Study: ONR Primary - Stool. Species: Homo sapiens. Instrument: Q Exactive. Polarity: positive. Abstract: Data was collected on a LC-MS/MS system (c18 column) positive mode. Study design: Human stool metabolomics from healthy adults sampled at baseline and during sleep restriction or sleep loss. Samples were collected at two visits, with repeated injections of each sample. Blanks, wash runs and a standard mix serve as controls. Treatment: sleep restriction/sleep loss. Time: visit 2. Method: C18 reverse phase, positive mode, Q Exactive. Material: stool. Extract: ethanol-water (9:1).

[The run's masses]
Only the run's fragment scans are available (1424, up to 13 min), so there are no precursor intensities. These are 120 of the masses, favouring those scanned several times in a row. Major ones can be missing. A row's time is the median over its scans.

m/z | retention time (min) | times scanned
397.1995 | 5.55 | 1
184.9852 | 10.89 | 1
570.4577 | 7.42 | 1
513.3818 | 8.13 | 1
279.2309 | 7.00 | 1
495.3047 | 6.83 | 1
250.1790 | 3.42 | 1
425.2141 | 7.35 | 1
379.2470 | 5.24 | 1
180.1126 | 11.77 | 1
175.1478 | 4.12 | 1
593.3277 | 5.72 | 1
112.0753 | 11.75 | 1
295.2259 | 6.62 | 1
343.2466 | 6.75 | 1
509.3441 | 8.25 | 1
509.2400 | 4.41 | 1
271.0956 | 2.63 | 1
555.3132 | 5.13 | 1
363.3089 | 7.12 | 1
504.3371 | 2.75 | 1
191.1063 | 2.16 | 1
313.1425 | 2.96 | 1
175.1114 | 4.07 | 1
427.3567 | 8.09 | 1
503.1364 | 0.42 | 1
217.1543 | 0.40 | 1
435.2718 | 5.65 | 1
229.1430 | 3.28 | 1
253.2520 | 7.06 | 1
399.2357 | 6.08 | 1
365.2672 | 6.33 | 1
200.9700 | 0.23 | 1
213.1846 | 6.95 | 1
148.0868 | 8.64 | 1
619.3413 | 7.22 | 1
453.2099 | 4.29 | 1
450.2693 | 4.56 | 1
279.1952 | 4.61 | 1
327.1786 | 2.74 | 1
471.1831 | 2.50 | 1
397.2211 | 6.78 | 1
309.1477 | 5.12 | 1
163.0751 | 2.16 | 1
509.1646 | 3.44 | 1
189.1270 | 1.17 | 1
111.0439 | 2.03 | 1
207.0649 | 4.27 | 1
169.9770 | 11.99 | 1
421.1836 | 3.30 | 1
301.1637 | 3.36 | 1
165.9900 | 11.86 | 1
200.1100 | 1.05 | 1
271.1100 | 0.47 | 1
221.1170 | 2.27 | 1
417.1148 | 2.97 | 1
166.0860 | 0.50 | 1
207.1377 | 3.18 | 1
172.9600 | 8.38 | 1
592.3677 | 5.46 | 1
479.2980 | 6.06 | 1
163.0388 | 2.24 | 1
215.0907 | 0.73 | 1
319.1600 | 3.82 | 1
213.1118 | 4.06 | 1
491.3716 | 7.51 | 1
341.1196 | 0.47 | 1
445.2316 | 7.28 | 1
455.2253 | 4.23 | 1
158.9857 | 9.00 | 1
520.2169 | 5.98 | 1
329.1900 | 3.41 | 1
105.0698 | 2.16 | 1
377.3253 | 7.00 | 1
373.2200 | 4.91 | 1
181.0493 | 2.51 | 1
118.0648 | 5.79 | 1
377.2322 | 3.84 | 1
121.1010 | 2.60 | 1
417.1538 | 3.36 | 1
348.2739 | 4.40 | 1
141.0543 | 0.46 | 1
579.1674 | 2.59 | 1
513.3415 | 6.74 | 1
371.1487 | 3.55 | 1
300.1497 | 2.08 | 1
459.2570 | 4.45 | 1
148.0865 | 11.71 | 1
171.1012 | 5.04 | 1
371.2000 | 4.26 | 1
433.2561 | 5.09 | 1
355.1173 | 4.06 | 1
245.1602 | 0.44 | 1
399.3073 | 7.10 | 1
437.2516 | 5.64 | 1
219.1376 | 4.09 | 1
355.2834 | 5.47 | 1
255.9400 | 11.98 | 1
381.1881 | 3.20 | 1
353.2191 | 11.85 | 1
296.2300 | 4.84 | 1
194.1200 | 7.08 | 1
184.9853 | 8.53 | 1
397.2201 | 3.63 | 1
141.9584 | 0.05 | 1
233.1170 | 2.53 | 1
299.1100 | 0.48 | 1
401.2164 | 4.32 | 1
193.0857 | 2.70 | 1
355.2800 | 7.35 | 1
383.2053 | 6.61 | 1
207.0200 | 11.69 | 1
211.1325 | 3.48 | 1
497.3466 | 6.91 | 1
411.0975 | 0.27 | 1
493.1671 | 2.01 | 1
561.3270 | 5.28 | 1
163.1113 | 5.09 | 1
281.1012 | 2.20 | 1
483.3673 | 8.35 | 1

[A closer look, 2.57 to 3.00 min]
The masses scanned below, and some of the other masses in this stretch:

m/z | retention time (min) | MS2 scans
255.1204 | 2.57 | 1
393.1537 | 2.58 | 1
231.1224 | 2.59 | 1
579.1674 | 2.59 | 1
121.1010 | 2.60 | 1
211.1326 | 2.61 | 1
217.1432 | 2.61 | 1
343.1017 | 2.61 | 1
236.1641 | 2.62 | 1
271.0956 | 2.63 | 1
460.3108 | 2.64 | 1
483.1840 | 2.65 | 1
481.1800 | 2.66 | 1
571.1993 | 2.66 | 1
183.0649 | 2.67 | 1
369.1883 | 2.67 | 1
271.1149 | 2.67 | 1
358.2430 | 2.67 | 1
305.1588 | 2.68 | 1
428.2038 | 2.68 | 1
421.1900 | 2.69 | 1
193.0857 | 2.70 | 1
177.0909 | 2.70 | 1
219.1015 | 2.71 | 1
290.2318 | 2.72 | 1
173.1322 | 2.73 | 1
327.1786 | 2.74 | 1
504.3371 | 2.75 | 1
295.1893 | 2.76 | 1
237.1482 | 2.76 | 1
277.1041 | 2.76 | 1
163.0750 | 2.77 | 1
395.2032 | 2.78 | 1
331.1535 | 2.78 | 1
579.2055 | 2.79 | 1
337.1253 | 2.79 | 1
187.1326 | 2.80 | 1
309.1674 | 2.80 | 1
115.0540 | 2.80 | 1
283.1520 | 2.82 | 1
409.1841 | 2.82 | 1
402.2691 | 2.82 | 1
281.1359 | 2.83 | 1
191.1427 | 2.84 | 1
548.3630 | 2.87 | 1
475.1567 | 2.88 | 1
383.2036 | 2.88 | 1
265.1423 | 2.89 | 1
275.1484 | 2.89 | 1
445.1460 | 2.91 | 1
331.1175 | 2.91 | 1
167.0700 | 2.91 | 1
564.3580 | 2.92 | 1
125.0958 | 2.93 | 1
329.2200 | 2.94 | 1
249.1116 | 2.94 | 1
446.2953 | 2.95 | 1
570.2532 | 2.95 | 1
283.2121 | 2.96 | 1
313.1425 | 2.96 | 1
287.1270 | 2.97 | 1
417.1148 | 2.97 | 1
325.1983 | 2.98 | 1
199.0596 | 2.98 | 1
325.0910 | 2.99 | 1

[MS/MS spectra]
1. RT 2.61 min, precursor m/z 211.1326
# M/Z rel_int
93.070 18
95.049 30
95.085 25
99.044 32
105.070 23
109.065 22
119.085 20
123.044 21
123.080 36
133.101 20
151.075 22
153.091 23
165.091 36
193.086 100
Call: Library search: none. Formula: undetermined. Precursor loses C2H6O to 165.091. Low-mass fragments fit 165.091 C10H13O2+, 153.091 C9H13O2+, 133.101 C10H13+, 123.080 C8H11O+, 123.044 C7H7O2+, 119.085 C9H11+, 109.065 C7H9O+, 105.070 C8H9+, 99.044 C5H7O2+, 95.085 C7H11+, 95.049 C6H7O+, 93.070 C7H9+.

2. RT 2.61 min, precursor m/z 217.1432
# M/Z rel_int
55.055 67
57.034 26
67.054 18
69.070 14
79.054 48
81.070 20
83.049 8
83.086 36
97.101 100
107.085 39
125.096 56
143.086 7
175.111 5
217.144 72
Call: Tentatively the lipid MG 8:0;O (C11H22O5, [M+H-H2O]+).
Peak assignments:
  55.055 = C4H7+
  57.034 = C3H5O+
  67.054 = C5H7+
  69.070 = C5H9+
  79.054 = C6H7+
  81.070 = C6H9+
  83.049 = C5H7O+
  83.086 = C6H11+
  97.101 = C7H13+
  107.085 = C8H11+
  125.096 = C8H13O+ (loss of C3H8O3)
  217.144 = C11H21O4+ precursor

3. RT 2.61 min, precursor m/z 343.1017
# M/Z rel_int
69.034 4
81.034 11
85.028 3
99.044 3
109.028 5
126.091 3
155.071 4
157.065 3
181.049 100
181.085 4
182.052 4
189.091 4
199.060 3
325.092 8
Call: Tentatively COc1cc(C(=O)OCC2OC(O)C(O)C(O)C2O)cc(OC)c1O or a related isomer (C15H20O10, [M+H-H2O]+). Likely class: Tannins.
Peak assignments:
  81.034 = C5H5O+
  109.028 = C6H5O2+
  181.049 = C9H9O4+
  189.091 = C12H13O2+
  325.092 = C15H17O8+ (loss of H2O)

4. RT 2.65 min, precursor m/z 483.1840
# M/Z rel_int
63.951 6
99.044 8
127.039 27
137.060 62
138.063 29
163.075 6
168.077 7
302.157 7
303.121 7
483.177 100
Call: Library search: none. Formula candidates: C22H28N4NaO7+, score 0.08. Precursor loses C6H12O6 to 303.121. Low-mass fragments fit 137.060 C8H9O2+, 127.039 C6H7O3+, 99.044 C5H7O2+.

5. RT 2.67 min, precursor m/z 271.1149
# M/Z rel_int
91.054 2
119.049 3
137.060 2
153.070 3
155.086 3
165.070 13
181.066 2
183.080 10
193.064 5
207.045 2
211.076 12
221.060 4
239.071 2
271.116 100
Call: Reads as calcium adduct ion (CaC11H23N2OS+).

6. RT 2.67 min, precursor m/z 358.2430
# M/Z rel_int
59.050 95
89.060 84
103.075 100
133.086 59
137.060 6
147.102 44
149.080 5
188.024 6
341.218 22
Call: [M+NH4]+ of C15H32O8, probably COCCOCCOCCOCCOCCOCCOCCO. Likely class: Organooxygen compounds.
Chance of each structure for C15H32O8 [M+NH4]+:
  0.79 COCCOCCOCCOCCOCCOCCOCCO
  0.21 none of these
Peak assignments:
  59.050 = C3H7O+
  89.060 = C4H9O2+
  103.075 = C5H11O2+
  133.086 = C6H13O3+
  137.060 = C8H9O2+
  147.102 = C7H15O3+
  149.080 = C6H13O4+
  341.218 = C15H33O8+ (loss of NH3)

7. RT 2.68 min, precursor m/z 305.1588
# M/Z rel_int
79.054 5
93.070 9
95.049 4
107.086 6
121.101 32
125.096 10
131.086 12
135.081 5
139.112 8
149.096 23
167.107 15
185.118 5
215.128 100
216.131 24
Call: Likely formula C14H24O7 ([M+H]+, ion C14H25O7+). A better scan would help confirm this.
Peak assignments:
  79.054 = C6H7+
  93.070 = C7H9+
  95.049 = C6H7O+
  107.086 = C8H11+
  121.101 = C9H13+
  125.096 = C8H13O+
  131.086 = C10H11+
  135.081 = C9H11O+
  139.112 = C9H15O+
  149.096 = C10H13O+
  167.107 = C10H15O2+
  185.118 = C10H17O3+
  215.128 = C11H19O4+ (loss of C3H6O3)

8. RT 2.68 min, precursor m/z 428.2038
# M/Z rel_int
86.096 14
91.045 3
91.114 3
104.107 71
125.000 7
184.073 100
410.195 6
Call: Likely the lipid LPC 9:1;O2 (C17H34NO9P, [M+H]+).
Peak assignments:
  86.096 = C5H12N+
  104.107 = C5H14NO+
  125.000 = C2H6O4P+
  184.073 = C5H15NO4P+

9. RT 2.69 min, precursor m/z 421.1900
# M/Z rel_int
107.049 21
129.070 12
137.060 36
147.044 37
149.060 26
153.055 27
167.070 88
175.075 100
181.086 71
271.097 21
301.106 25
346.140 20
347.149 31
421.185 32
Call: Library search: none. Formula candidates: C20H29N4O4S+, score 0.09. Low-mass fragments fit 153.055 C8H9O3+, 129.070 C10H9+, 107.049 C7H7O+.

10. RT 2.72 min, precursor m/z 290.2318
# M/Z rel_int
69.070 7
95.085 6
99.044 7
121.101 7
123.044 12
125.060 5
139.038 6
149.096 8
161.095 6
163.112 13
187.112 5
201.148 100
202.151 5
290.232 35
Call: Tentative composition C15H32NO4+.
Peak assignments:
  69.070 = C5H9+
  95.085 = C7H11+
  99.044 = C5H7O2+
  121.101 = C9H13+
  123.044 = C7H7O2+
  125.060 = C7H9O2+
  149.096 = C10H13O+
  201.148 = C11H21O3+ (loss of C4H11NO)
  290.232 = C15H32NO4+ precursor

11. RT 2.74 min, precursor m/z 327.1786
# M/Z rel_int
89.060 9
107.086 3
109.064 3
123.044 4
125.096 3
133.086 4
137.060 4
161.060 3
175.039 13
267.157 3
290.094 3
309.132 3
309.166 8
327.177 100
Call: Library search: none. Formula: undetermined. Precursor loses C2H4O2 to 267.157. Low-mass fragments fit 133.086 C6H13O3+, 125.096 C8H13O+, 123.044 C7H7O2+, 107.086 C8H11+, 89.060 C4H9O2+.

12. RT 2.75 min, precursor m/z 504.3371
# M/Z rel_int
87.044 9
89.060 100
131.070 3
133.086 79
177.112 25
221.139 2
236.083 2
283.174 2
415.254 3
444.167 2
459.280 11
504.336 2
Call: Tentatively CCOCCOCCOCCOCCOCCOCCOCCOCCOCCOCCO (C22H46O11, [M+NH4]+). Likely class: Organooxygen compounds.
Chance of each structure for C22H46O11 [M+NH4]+:
  0.64 CCOCCOCCOCCOCCOCCOCCOCCOCCOCCOCCO
  0.03 OCCOCCOCCOCCOCCCCOCCOCCOCCOCCOCCO
  0.33 none of these
Peak assignments:
  87.044 = C4H7O2+
  89.060 = C4H9O2+
  133.086 = C6H13O3+
  177.112 = C8H17O4+
  459.280 = C20H43O11+ (loss of C2H7N)
  504.336 = C22H50NO11+ precursor

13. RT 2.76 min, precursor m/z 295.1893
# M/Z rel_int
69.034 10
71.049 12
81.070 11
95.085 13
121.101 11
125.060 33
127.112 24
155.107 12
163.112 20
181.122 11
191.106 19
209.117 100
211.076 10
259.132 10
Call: Likely formula C17H26O4 ([M+H]+, ion C17H27O4+).
Peak assignments:
  69.034 = C4H5O+
  71.049 = C4H7O+
  81.070 = C6H9+
  95.085 = C7H11+
  121.101 = C9H13+
  125.060 = C7H9O2+
  127.112 = C8H15O+
  155.107 = C9H15O2+
  163.112 = C11H15O+
  181.122 = C11H17O2+
  191.106 = C12H15O2+
  209.117 = C12H17O3+ (loss of C5H10O)

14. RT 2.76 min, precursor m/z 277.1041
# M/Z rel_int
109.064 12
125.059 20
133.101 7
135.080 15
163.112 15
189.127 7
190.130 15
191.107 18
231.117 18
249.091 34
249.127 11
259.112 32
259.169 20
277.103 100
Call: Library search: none. Formula: undetermined. Low-mass fragments fit 163.112 C11H15O+, 135.080 C9H11O+, 133.101 C10H13+, 125.059 C7H9O2+, 109.064 C7H9O+.

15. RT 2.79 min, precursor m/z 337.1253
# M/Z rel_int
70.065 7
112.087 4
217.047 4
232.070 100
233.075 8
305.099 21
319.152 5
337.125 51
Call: Likely formula C15H22O7 ([M+Na]+, ion C15H22NaO7+).
Chance of each structure for C15H22O7 [M+Na]+:
  0.18 COc1cc(C=CCO)cc(OC)c1OC(CO)C(O)CO (in silico)
  0.82 none of these
Peak assignments:
  217.047 = C10H10NaO4+
  232.070 = C11H13NaO4+•
  305.099 = C14H18NaO6+ (loss of CH4O)
  337.125 = C15H22NaO7+ precursor

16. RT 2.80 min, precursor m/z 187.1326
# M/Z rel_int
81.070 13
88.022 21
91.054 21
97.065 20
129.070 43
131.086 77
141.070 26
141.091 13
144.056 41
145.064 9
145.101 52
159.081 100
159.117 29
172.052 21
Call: The ion is C10H19O3+. A better scan would help confirm this.

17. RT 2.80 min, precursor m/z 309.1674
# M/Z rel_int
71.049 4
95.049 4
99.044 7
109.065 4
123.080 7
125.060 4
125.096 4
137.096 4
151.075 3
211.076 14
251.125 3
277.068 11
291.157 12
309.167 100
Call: Tentative composition C15H26NaO5+. A better scan would help confirm this.
Peak assignments:
  71.049 = C4H7O+
  95.049 = C6H7O+
  99.044 = C5H7O2+
  109.065 = C7H9O+
  123.080 = C8H11O+
  125.060 = C7H9O2+
  125.096 = C8H13O+
  137.096 = C9H13O+
  151.075 = C9H11O2+
  251.125 = C12H20NaO4+ (loss of C3H6O)
  291.157 = C15H24NaO4+ (loss of H2O)
  309.167 = C15H26NaO5+ precursor

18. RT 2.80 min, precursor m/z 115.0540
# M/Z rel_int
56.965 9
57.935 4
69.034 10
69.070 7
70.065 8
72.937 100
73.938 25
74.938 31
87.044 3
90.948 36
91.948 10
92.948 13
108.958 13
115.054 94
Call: Tentative composition C9H7+. May be an in-source fragment. Much of the strong signal is not assigned to this ion.

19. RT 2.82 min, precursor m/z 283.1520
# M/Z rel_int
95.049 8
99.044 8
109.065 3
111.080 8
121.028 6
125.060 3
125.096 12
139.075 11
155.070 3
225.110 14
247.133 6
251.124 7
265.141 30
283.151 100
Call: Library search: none. Formula candidates: C13H24NaO5+, score 0.18; C14H20N4NaO+, score 0.08. Precursor loses H2O to 265.141. Low-mass fragments fit 155.070 C8H11O3+, 125.096 C8H13O+, 125.060 C7H9O2+, 111.080 C7H11O+, 109.065 C7H9O+, 99.044 C5H7O2+, 95.049 C6H7O+.

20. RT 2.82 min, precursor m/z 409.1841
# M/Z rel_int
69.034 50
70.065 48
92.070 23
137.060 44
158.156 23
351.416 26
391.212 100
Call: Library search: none. Formula: undetermined. Low-mass fragments fit 92.070 C3H10NO2+, 70.065 C4H8N+, 69.034 C4H5O+.

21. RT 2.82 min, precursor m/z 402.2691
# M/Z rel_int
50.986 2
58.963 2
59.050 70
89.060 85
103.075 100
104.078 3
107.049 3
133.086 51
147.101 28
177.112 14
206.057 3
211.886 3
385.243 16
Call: [M+NH4]+ of C17H36O9, probably COCCOCCOCCOCCOCCOCCOCCOCCO.
Chance of each structure for C17H36O9 [M+NH4]+:
  0.75 COCCOCCOCCOCCOCCOCCOCCOCCO
  0.25 none of these
Peak assignments:
  59.050 = C3H7O+
  89.060 = C4H9O2+
  103.075 = C5H11O2+
  133.086 = C6H13O3+
  147.101 = C7H15O3+
  177.112 = C8H17O4+
  385.243 = C17H37O9+ (loss of NH3)

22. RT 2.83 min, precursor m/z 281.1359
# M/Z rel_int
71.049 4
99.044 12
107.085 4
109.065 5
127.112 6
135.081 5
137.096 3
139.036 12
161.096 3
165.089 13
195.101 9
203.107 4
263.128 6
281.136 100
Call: Likely formula C13H22O5 ([M+Na]+, ion C13H22NaO5+).
Peak assignments:
  71.049 = C4H7O+
  99.044 = C5H7O2+
  107.085 = C8H11+
  109.065 = C7H9O+
  127.112 = C8H15O+
  135.081 = C9H11O+
  137.096 = C9H13O+
  139.036 = C5H8NaO3+
  161.096 = C11H13O+
  165.089 = C8H14NaO2+
  195.101 = C11H15O3+
  203.107 = C13H15O2+
  281.136 = C13H22NaO5+ precursor

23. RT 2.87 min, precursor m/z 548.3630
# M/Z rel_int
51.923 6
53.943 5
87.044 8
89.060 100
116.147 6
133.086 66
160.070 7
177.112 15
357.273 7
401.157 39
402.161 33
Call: Likely formula C24H50O12 ([M+NH4]+, ion C24H54NO12+). Likely class: Organooxygen compounds.
Chance of each structure for C24H50O12 [M+NH4]+:
  0.10 OCCOCCOCCOCCOCCOCCCCOCCOCCOCCOCCOCCO (in silico)
  0.03 CCOCCOCCOCCOCCOCCOCCOCCOCCOCCOCCOCCO (in silico)
  0.87 none of these
Peak assignments:
  87.044 = C4H7O2+
  89.060 = C4H9O2+
  133.086 = C6H13O3+
  177.112 = C8H17O4+

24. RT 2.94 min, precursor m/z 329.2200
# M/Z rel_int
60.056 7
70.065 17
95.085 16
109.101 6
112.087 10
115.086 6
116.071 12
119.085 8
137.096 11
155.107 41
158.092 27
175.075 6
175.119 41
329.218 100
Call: Likely formula C15H28N4O4 ([M+H]+, ion C15H29N4O4+).
Peak assignments:
  70.065 = C4H8N+
  95.085 = C7H11+
  109.101 = C8H13+
  112.087 = C5H10N3+
  115.086 = C5H11N2O+
  116.071 = C5H10NO2+
  119.085 = C9H11+
  137.096 = C9H13O+
  155.107 = C9H15O2+
  158.092 = C6H12N3O2+
  175.075 = C11H11O2+
  175.119 = C6H15N4O2+
  329.218 = C15H29N4O4+ precursor

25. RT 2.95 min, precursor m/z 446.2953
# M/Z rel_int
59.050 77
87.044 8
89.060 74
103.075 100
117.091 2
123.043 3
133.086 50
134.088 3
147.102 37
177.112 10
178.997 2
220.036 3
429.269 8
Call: [M+NH4]+ of C19H40O10, probably nonaethylene glycol monomethyl ether, COCCOCCOCCOCCOCCOCCOCCOCCOCCO.
Chance of each structure for C19H40O10 [M+NH4]+:
  0.74 nonaethylene glycol monomethyl ether, COCCOCCOCCOCCOCCOCCOCCOCCOCCO
  0.26 none of these
Peak assignments:
  59.050 = C3H7O+
  87.044 = C4H7O2+
  89.060 = C4H9O2+
  103.075 = C5H11O2+
  133.086 = C6H13O3+
  147.102 = C7H15O3+
  177.112 = C8H17O4+
  429.269 = C19H41O10+ (loss of NH3)

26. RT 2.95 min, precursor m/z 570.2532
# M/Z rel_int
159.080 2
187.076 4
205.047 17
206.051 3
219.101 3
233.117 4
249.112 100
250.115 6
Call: Likely formula C27H36O12 ([M+NH4]+, ion C27H40NO12+). Likely class: Lignan glycosides.
Peak assignments:
  249.112 = C14H17O4+

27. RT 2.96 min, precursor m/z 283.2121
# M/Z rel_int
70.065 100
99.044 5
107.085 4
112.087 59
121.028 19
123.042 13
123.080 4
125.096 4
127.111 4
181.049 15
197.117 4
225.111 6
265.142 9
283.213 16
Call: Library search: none. Formula candidates: C14H27N4O2+, score 0.15. Low-mass fragments fit 112.087 C5H10N3+, 70.065 C4H8N+.

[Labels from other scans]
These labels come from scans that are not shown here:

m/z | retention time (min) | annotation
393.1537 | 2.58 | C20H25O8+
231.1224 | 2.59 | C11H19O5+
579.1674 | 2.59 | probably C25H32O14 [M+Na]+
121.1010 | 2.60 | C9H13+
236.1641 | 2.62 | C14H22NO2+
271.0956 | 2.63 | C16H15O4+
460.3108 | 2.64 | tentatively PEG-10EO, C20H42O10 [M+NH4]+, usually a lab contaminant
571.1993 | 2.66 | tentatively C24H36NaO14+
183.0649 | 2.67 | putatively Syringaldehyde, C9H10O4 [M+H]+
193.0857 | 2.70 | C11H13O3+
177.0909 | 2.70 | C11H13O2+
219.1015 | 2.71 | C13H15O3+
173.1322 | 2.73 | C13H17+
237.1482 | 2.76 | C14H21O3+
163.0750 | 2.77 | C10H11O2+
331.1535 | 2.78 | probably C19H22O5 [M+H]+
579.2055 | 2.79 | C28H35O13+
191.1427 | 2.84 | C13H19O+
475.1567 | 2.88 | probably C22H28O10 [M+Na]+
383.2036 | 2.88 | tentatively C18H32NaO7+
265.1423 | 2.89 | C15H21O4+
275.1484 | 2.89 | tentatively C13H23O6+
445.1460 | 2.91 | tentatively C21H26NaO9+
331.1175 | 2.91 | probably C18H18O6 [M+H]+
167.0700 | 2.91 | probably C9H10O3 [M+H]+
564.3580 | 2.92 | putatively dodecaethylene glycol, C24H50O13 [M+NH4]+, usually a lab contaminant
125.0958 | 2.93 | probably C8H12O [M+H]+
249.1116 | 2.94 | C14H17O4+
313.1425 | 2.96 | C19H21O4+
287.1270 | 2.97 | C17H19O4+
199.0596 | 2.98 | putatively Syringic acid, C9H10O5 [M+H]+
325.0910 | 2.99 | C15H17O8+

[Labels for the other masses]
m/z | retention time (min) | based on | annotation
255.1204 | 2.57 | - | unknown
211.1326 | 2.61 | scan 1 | unknown
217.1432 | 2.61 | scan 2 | tentatively MG 8:0;O, C11H22O5 [M+H-H2O]+
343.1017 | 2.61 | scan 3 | tentatively COc1cc(C(=O)OCC2OC(O)C(O)C(O)C2O)cc(OC)c1O or an isomer, C15H20O10 [M+H-H2O]+
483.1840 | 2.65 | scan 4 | unknown
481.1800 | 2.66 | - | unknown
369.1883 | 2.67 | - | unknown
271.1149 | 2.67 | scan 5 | probably a calcium adduct ion
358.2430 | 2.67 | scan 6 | likely COCCOCCOCCOCCOCCOCCOCCO, C15H32O8 [M+NH4]+, usually a lab contaminant
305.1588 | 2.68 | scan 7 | probably C14H24O7 [M+H]+
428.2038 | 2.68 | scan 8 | likely LPC 9:1;O2, C17H34NO9P [M+H]+
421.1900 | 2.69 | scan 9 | unknown
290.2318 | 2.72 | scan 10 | tentatively C15H32NO4+
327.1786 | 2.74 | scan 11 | unknown
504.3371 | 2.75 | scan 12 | tentatively CCOCCOCCOCCOCCOCCOCCOCCOCCOCCOCCO, C22H46O11 [M+NH4]+, usually a lab contaminant
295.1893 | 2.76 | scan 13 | probably C17H26O4 [M+H]+
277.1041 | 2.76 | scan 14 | unknown
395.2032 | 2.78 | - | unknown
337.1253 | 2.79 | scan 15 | probably C15H22O7 [M+Na]+
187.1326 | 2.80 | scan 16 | probably C10H19O3+
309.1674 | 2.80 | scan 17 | tentatively C15H26NaO5+
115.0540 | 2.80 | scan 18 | tentatively C9H7+ (the spectrum may be mixed)
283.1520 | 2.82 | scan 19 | unknown
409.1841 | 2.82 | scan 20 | unknown
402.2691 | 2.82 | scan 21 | likely COCCOCCOCCOCCOCCOCCOCCOCCO, C17H36O9 [M+NH4]+, usually a lab contaminant
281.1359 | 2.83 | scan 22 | probably C13H22O5 [M+Na]+
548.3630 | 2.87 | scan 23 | probably C24H50O12 [M+NH4]+
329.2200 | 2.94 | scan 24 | probably C15H28N4O4 [M+H]+
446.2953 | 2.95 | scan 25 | likely nonaethylene glycol monomethyl ether, C19H40O10 [M+NH4]+, usually a lab contaminant
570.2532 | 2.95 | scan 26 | probably C27H36O12 [M+NH4]+
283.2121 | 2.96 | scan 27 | unknown
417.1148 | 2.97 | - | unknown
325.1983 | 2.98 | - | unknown